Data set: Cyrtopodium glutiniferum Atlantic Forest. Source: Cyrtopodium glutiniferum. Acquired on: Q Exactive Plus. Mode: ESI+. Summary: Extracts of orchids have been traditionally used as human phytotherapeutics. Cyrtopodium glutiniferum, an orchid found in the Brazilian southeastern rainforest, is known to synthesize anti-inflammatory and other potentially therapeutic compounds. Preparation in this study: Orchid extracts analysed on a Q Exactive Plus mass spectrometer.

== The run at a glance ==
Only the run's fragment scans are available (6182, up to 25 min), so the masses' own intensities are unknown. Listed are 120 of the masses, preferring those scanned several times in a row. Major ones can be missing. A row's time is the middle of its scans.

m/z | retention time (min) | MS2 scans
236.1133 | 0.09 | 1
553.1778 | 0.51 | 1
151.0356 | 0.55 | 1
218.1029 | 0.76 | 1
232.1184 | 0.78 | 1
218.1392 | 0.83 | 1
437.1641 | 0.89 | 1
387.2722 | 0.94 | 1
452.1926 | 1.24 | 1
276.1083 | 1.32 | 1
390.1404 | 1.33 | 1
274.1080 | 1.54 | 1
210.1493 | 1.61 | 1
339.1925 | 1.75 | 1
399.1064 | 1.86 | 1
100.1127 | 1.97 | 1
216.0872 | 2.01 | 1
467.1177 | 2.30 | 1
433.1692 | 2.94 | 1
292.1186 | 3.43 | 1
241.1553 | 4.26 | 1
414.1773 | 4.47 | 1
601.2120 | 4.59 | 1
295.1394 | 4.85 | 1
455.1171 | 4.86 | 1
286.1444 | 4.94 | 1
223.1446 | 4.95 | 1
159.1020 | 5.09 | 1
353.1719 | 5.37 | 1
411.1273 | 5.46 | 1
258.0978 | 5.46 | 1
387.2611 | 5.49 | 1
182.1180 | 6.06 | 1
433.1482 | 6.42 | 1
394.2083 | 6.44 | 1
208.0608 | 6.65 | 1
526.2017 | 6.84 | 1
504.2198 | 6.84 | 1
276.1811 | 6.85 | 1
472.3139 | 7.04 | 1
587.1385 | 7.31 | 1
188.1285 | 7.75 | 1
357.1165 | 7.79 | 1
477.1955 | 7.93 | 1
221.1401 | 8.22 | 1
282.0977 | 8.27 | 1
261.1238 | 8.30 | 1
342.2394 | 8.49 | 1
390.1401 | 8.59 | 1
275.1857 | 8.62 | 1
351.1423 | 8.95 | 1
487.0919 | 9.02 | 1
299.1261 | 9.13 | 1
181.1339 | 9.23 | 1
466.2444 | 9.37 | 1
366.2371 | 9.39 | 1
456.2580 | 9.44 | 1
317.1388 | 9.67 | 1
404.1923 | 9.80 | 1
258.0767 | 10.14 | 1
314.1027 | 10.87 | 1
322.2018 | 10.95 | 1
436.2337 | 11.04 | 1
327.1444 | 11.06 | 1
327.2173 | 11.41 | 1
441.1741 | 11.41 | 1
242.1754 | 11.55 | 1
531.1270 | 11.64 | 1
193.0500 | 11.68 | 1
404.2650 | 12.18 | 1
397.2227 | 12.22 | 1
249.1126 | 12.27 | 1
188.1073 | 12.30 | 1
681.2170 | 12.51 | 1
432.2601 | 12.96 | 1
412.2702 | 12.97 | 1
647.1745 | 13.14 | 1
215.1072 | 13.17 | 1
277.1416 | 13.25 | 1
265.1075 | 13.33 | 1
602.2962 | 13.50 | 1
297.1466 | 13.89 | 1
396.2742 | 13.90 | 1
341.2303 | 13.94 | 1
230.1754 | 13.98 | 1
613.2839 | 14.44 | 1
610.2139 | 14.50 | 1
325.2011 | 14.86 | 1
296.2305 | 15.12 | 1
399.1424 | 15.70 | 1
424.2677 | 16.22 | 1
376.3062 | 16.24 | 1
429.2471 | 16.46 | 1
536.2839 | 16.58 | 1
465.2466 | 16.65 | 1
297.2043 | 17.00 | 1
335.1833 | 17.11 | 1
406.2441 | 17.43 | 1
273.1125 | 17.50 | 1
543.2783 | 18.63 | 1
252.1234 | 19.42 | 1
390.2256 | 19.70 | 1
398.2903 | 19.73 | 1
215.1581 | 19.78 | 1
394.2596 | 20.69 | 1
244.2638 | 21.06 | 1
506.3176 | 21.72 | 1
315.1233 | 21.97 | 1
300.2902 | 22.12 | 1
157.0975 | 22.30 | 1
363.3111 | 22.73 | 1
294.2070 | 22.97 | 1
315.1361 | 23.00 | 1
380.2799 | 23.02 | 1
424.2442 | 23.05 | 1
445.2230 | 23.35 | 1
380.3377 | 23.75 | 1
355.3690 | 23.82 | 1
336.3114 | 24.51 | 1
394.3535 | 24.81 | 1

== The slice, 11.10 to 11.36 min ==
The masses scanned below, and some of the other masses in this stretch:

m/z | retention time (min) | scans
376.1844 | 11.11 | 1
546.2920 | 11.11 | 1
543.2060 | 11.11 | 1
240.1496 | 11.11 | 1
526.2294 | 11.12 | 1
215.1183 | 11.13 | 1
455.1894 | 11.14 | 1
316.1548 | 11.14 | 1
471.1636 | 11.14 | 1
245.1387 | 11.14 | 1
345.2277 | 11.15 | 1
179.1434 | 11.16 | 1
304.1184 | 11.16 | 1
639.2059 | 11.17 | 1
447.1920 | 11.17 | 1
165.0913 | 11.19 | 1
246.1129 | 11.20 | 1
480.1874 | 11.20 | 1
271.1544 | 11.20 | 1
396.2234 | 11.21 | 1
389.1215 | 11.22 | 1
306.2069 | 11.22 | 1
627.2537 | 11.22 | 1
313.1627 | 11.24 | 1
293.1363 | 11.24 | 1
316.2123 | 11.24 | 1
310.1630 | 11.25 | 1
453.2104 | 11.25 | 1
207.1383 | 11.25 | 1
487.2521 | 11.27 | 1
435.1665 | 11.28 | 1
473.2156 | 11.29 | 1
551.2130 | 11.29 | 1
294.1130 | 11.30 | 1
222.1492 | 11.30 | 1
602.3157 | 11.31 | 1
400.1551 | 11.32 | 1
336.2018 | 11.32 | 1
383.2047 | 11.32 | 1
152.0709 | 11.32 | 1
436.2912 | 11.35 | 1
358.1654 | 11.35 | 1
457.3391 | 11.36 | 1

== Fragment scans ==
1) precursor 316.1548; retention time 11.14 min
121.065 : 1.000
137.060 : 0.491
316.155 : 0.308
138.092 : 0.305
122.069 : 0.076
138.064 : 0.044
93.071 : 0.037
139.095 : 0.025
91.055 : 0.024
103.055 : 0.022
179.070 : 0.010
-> Ion formula C18H22NO4+; adduct and structure open. Confidence 1.00.
Annotated peaks: 121.065: C8H9O+ | 137.060: C8H9O2+ | 138.092: C8H12NO+ | 316.155: C18H22NO4+ (precursor)

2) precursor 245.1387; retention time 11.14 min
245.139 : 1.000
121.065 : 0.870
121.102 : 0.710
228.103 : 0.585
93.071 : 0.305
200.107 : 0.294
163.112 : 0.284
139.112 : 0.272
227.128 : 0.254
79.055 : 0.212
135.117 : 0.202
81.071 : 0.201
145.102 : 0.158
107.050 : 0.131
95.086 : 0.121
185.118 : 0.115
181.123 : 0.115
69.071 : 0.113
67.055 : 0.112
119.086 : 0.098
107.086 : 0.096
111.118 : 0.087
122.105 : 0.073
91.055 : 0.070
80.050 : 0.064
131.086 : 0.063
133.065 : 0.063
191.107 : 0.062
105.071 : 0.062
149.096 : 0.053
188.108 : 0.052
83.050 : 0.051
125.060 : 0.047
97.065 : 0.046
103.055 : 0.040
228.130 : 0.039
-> Ion formula C12H21O5+; adduct and structure open. Confidence 0.99.
Annotated peaks: 67.055: C5H7+ | 69.071: C5H9+ | 79.055: C6H7+ | 81.071: C6H9+ | 83.050: C5H7O+ | 91.055: C7H7+ | 93.071: C7H9+ | 95.086: C7H11+ | 97.065: C6H9O+ | 103.055: C8H7+ | 105.071: C8H9+ | 107.050: C7H7O+ | 107.086: C8H11+ | 111.118: C8H15+ | 119.086: C9H11+ | 121.065: C8H9O+ | 121.102: C9H13+ | 125.060: C7H9O2+ | 131.086: C10H11+ | 133.065: C9H9O+ | 135.117: C10H15+ | 139.112: C9H15O+ | 145.102: C11H13+ | 149.096: C10H13O+ | 163.112: C11H15O+ | 181.123: C11H17O2+ (loss of CH2O2 + H2O) | 185.118: C10H17O3+ (loss of C2H4O2) | 191.107: C12H15O2+ (loss of 3 H2O) | 227.128: C12H19O4+ (loss of H2O) | 245.139: C12H21O5+ (precursor)

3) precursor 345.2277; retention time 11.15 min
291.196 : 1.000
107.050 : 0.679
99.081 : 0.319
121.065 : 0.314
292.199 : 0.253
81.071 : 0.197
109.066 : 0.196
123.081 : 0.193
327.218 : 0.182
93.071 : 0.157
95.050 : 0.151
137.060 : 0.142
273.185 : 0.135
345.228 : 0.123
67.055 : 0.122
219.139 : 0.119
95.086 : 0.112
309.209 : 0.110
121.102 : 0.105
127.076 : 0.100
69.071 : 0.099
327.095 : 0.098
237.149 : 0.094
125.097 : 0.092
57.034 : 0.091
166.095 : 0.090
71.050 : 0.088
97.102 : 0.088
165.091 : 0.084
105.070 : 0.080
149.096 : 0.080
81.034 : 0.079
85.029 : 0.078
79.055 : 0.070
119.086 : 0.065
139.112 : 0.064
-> Likely formula C18H32O6 ([M+H]+, ion C18H33O6+). Confidence 0.75.
Annotated peaks: 57.034: C3H5O+ | 67.055: C5H7+ | 69.071: C5H9+ | 71.050: C4H7O+ | 79.055: C6H7+ | 81.034: C5H5O+ | 81.071: C6H9+ | 85.029: C4H5O2+ | 93.071: C7H9+ | 95.050: C6H7O+ | 95.086: C7H11+ | 97.102: C7H13+ | 99.081: C6H11O+ | 105.070: C8H9+ | 107.050: C7H7O+ | 109.066: C7H9O+ | 119.086: C9H11+ | 121.065: C8H9O+ | 121.102: C9H13+ | 123.081: C8H11O+ | 125.097: C8H13O+ | 127.076: C7H11O2+ | 137.060: C8H9O2+ | 139.112: C9H15O+ | 149.096: C10H13O+ | 165.091: C10H13O2+ | 291.196: C18H27O3+ (loss of 3 H2O) | 327.218: C18H31O5+ (loss of H2O) | 345.228: C18H33O6+ (precursor)

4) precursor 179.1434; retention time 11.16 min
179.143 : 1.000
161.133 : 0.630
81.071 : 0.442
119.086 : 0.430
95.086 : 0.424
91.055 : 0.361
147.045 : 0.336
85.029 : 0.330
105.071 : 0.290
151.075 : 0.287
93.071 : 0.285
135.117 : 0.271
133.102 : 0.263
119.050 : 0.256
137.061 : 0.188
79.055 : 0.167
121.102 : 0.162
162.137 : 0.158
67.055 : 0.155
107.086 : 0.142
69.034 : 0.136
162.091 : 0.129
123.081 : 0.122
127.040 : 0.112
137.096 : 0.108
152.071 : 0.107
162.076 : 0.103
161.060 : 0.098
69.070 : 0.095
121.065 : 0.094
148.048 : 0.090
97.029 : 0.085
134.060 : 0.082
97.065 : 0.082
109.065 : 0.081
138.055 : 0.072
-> Precursor ion composition C12H19O+; no structure assigned.
Annotated peaks: 67.055: C5H7+ | 69.034: C4H5O+ | 69.070: C5H9+ | 79.055: C6H7+ | 81.071: C6H9+ (loss of C6H10O) | 91.055: C7H7+ (loss of C5H12O) | 93.071: C7H9+ (loss of C5H10O) | 95.086: C7H11+ (loss of C5H8O) | 97.065: C6H9O+ (loss of C6H10) | 105.071: C8H9+ (loss of C4H10O) | 107.086: C8H11+ (loss of C4H8O) | 109.065: C7H9O+ (loss of C5H10) | 119.086: C9H11+ (loss of C3H8O) | 121.065: C8H9O+ (loss of C4H10) | 121.102: C9H13+ (loss of C3H6O) | 123.081: C8H11O+ (loss of C4H8) | 133.102: C10H13+ (loss of C2H6O) | 135.117: C10H15+ (loss of C2H4O) | 137.096: C9H13O+ (loss of C3H6) | 161.133: C12H17+ (loss of H2O) | 179.143: C12H19O+ (precursor)

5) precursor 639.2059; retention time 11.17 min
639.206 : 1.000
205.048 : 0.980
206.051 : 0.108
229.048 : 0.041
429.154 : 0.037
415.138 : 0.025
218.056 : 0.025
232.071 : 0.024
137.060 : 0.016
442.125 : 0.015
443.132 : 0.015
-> Likely formula C31H36O13 ([M+Na]+, ion C31H36NaO13+). Confidence 0.97.
Annotated peaks: 205.048: C9H10NaO4+ | 229.048: C11H10NaO4+ | 639.206: C31H36NaO13+ (precursor)

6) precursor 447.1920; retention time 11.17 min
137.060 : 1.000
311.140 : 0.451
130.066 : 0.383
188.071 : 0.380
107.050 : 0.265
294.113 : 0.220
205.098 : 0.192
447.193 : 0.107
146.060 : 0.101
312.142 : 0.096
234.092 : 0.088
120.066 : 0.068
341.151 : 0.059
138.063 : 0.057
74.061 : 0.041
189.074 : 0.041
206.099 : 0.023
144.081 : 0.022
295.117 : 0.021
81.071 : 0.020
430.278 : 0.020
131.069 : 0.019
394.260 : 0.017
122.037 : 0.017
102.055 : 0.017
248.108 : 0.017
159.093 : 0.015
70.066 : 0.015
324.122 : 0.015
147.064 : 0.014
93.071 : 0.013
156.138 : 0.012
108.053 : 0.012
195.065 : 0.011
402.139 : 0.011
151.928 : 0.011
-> Likely formula C26H26N2O5 ([M+H]+, ion C26H27N2O5+). Confidence 0.99.
Annotated peaks: 74.061: C3H8NO+ | 107.050: C7H7O+ | 120.066: C4H10NO3+ | 130.066: C9H8N+ | 137.060: C8H9O2+ | 146.060: C9H8NO+ | 188.071: C11H10NO2+ | 205.098: C11H13N2O2+ | 234.092: C16H12NO+ | 294.113: C18H16NO3+ | 311.140: C18H19N2O3+ | 341.151: C19H21N2O4+ | 447.193: C26H27N2O5+ (precursor)

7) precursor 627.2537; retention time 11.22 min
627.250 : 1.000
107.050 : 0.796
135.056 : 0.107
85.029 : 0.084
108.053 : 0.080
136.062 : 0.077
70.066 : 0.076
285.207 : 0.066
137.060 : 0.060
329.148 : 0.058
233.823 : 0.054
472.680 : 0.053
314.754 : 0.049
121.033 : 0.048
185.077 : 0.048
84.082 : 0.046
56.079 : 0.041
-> Low-mass fragments fit 107.050 C7H7O+, 85.029 C4H5O2+, 70.066 C4H8N+. Formula: undetermined. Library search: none.

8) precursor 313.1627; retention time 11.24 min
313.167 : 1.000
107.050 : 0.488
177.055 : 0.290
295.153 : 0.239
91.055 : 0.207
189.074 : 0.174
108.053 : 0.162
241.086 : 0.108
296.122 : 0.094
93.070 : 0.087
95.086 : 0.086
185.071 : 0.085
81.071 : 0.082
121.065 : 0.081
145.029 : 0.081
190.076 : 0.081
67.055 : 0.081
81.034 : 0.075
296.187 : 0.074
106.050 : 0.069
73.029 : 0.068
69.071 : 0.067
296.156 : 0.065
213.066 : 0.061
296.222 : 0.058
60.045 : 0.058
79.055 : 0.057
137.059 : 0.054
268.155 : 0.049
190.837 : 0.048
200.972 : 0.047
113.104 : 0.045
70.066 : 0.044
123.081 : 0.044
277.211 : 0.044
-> Precursor loses H2O to 295.153. Low-mass fragments fit 123.081 C8H11O+, 121.065 C8H9O+, 107.050 C7H7O+, 106.050 C3H8NO3+, 95.086 C7H11+, 93.070 C7H9+, 91.055 C7H7+, 81.071 C6H9+, 81.034 C5H5O+, 73.029 C3H5O2+, 69.071 C5H9+, 67.055 C5H7+. Commonly read as 91.055 (benzyl or tropylium), though other structures fit. Formula: undetermined. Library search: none.

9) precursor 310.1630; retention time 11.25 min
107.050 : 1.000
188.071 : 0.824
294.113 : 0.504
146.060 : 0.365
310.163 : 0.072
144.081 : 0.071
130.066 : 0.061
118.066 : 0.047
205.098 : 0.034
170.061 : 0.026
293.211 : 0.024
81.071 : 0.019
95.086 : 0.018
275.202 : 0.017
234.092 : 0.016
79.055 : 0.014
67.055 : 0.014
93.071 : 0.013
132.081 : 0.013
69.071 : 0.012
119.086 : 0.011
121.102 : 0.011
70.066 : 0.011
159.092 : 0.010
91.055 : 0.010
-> Low-mass fragments fit 144.081 C10H10N+, 130.066 C9H8N+, 107.050 C7H7O+. Formula: undetermined. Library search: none.

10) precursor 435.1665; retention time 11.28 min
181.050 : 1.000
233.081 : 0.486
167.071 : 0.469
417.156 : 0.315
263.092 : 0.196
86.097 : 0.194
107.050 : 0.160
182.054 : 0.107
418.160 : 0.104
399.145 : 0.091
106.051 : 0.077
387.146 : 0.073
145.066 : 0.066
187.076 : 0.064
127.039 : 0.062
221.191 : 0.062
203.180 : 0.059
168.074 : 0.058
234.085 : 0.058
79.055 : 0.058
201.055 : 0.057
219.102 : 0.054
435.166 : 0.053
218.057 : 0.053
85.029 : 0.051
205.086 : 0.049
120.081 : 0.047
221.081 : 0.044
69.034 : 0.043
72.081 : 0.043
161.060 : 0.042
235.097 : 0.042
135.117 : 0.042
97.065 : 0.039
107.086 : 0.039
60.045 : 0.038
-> Low-mass fragments fit 127.039 C6H7O3+, 107.050 C7H7O+, 106.051 C3H8NO3+, 86.097 C5H12N+, 85.029 C4H5O2+, 79.055 C6H7+. Commonly read as 86.097 (leucine or isoleucine immonium), though other structures fit. Formula: undetermined. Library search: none.

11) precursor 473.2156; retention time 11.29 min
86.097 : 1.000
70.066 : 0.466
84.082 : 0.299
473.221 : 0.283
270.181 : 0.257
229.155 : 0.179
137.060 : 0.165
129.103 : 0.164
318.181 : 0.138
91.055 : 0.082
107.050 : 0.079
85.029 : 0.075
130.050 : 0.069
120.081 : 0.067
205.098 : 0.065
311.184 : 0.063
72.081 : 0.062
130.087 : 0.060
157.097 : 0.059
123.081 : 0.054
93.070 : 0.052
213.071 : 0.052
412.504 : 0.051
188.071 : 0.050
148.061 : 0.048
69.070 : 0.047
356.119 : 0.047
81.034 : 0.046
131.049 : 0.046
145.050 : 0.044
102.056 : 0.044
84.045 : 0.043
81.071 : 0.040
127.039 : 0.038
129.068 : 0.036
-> Low-mass fragments fit 130.087 C6H12NO2+, 130.050 C5H8NO3+, 129.103 C6H13N2O+, 123.081 C8H11O+, 120.081 C8H10N+, 107.050 C7H7O+, 93.070 C7H9+, 91.055 C7H7+, 86.097 C5H12N+, 85.029 C4H5O2+, 84.082 C5H10N+, 72.081 C4H10N+, 70.066 C4H8N+. Commonly read as 86.097 (leucine or isoleucine immonium), 84.082 (lysine or pipecolate immonium), 70.066 (proline immonium), though other structures fit. Ranked ion formulas (unconfirmed): C22H29N6O6+, score 0.10. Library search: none.

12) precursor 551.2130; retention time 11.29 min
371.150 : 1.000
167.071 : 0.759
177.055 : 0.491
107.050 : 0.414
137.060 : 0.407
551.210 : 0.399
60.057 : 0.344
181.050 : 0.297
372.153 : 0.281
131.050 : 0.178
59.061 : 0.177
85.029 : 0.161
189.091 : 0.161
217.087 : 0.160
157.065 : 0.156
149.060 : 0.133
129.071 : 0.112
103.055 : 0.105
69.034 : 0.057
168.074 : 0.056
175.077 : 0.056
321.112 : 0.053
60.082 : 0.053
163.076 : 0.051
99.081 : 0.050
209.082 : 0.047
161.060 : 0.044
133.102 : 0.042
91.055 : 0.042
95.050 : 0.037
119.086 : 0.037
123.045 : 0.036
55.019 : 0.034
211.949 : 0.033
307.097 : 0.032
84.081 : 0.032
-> Likely formula C27H34O12 ([M+H]+, ion C27H35O12+). Confidence 0.81.
Possible structures for C27H34O12 [M+H]+ (probability): COc1cc(CC2COC(=O)C2Cc2cc(OC)c(O)c(OC)c2)ccc1OC1OC(CO)C(O)C(O)C1O (in silico): 6% | COc1cc(CC2COC(=O)C2Cc2cc(OC)c(OC3OC(CO)C(O)C(O)C3O)c(OC)c2)ccc1O (in silico): 4% | something else: 90%
Annotated peaks: 69.034: C4H5O+ | 85.029: C4H5O2+ | 91.055: C7H7+ | 99.081: C6H11O+ | 103.055: C8H7+ | 107.050: C7H7O+ | 129.071: C10H9+ | 131.050: C9H7O+ | 133.102: C10H13+ | 137.060: C8H9O2+ | 149.060: C9H9O2+ | 157.065: C11H9O+ | 161.060: C10H9O2+ | 163.076: C10H11O2+ | 167.071: C9H11O3+ | 175.077: C11H11O2+ | 177.055: C10H9O3+ | 181.050: C9H9O4+ | 189.091: C12H13O2+ | 209.082: C11H13O4+ | 217.087: C13H13O3+ | 371.150: C21H23O6+ | 551.210: C27H35O12+ (precursor)

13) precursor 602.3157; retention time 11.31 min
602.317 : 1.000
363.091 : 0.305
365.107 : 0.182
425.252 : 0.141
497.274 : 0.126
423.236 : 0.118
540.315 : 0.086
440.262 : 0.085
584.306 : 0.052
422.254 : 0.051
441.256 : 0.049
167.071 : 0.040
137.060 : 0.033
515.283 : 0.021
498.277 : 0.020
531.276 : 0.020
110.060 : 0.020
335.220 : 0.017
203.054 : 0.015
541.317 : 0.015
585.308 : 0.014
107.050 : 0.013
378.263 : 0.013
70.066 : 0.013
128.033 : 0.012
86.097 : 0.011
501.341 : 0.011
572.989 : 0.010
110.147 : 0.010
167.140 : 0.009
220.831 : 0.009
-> Precursor loses H2O to 584.306, C6H12O6 to 422.254. Low-mass fragments fit 110.060 C6H8NO+. Formula: undetermined. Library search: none.

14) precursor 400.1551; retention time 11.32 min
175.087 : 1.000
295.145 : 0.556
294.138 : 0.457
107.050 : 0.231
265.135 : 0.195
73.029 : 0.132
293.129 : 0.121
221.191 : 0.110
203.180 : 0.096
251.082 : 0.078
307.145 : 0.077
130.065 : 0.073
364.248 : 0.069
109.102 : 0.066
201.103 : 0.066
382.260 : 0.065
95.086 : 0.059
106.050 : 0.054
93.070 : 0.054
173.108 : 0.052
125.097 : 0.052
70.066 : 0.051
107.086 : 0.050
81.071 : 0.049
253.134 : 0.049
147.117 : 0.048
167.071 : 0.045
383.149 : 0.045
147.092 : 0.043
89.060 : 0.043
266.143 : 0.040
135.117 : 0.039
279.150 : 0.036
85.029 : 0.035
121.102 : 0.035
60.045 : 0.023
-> Low-mass fragments fit 173.108 C11H13N2+, 130.065 C9H8N+, 125.097 C8H13O+, 109.102 C8H13+, 107.086 C8H11+, 107.050 C7H7O+, 106.050 C3H8NO3+, 95.086 C7H11+, 93.070 C7H9+, 73.029 C3H5O2+, 70.066 C4H8N+. Formula: undetermined. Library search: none.

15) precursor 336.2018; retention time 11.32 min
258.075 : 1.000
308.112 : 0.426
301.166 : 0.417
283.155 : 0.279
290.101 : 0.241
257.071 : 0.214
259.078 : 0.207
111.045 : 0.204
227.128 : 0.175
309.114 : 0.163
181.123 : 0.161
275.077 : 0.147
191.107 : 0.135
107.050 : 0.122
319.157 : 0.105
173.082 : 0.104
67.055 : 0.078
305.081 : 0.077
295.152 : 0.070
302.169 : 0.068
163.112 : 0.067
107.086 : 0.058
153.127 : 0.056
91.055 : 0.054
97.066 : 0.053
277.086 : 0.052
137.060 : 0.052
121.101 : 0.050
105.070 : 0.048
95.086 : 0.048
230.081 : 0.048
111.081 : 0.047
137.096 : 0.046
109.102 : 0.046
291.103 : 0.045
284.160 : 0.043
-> Tentative composition C15H30NO7+. The call may need more than this one scan. Much of the strong signal is not assigned to this ion.

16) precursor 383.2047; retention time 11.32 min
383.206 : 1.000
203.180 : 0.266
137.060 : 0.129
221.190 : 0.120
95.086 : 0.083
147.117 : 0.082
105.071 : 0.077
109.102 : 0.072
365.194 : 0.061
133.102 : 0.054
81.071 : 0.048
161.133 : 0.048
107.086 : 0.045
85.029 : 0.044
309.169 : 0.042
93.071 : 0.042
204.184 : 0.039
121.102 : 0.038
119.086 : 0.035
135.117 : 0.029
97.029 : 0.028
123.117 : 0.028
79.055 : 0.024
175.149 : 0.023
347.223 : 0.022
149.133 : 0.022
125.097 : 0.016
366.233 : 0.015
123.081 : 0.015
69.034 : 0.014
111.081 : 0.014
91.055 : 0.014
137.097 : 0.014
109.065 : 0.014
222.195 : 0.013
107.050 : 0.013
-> Precursor loses H2O to 365.194. Low-mass fragments fit 161.133 C12H17+, 149.133 C11H17+, 147.117 C11H15+, 137.097 C9H13O+, 135.117 C10H15+, 133.102 C10H13+, 125.097 C8H13O+, 123.117 C9H15+, 123.081 C8H11O+, 121.102 C9H13+, 119.086 C9H11+, 111.081 C7H11O+, 109.102 C8H13+, 109.065 C7H9O+, 107.086 C8H11+, 105.071 C8H9+, 97.029 C5H5O2+, 95.086 C7H11+, 93.071 C7H9+, 91.055 C7H7+, 85.029 C4H5O2+, 81.071 C6H9+, 79.055 C6H7+, 69.034 C4H5O+. Formula: undetermined. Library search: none.

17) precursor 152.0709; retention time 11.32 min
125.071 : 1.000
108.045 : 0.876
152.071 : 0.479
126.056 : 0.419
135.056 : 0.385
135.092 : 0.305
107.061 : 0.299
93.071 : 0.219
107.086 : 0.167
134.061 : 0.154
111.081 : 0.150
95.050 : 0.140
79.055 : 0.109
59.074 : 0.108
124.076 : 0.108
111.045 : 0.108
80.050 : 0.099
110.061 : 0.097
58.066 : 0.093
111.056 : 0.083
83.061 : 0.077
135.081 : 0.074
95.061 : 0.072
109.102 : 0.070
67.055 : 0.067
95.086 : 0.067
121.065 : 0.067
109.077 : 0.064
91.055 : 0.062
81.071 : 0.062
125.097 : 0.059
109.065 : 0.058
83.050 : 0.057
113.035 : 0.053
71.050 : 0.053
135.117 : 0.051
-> Ion formula C8H10NO2+; adduct and structure open.

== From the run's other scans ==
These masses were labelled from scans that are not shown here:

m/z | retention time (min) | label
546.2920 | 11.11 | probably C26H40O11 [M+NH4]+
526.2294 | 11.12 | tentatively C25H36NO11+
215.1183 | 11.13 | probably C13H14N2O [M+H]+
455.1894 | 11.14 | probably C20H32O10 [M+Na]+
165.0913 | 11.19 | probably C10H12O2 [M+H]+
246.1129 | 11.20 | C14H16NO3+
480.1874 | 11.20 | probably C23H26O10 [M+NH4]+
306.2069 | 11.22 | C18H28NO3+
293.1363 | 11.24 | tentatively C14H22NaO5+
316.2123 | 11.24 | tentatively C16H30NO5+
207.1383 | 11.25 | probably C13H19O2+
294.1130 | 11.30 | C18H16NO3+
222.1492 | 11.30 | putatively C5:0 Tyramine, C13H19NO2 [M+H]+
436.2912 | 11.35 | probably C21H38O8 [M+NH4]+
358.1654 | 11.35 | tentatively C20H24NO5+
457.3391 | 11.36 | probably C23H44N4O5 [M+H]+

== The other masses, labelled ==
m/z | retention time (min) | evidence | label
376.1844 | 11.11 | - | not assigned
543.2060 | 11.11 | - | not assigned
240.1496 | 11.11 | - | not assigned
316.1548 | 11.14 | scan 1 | C18H22NO4+
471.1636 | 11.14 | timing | probably [M+K]+ of the molecule that gives 455.1894 (C20H32O10)
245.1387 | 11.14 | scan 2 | C12H21O5+
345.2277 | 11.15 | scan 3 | probably C18H32O6 [M+H]+
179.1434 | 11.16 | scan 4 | C12H19O+
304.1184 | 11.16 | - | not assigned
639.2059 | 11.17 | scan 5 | probably C31H36O13 [M+Na]+
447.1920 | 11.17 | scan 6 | probably C26H26N2O5 [M+H]+
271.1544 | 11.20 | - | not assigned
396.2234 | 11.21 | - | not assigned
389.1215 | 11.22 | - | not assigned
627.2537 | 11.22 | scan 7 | not assigned
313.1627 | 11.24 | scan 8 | not assigned
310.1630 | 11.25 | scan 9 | not assigned
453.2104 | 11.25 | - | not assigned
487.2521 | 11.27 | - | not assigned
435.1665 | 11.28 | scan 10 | not assigned
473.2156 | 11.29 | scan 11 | not assigned
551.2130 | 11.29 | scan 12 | probably C27H34O12 [M+H]+
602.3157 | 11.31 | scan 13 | not assigned
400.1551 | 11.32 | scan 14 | not assigned
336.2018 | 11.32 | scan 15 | tentatively C15H30NO7+ (the spectrum may be mixed)
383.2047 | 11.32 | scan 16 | not assigned
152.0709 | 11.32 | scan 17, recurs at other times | probably C8H10NO2+ (perhaps background, or a peak's tail)

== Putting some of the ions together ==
- At 11.14 min, 2 masses probably come from one molecule, C20H32O10: 455.1894 [M+Na]+ and 471.1636 [M+K]+.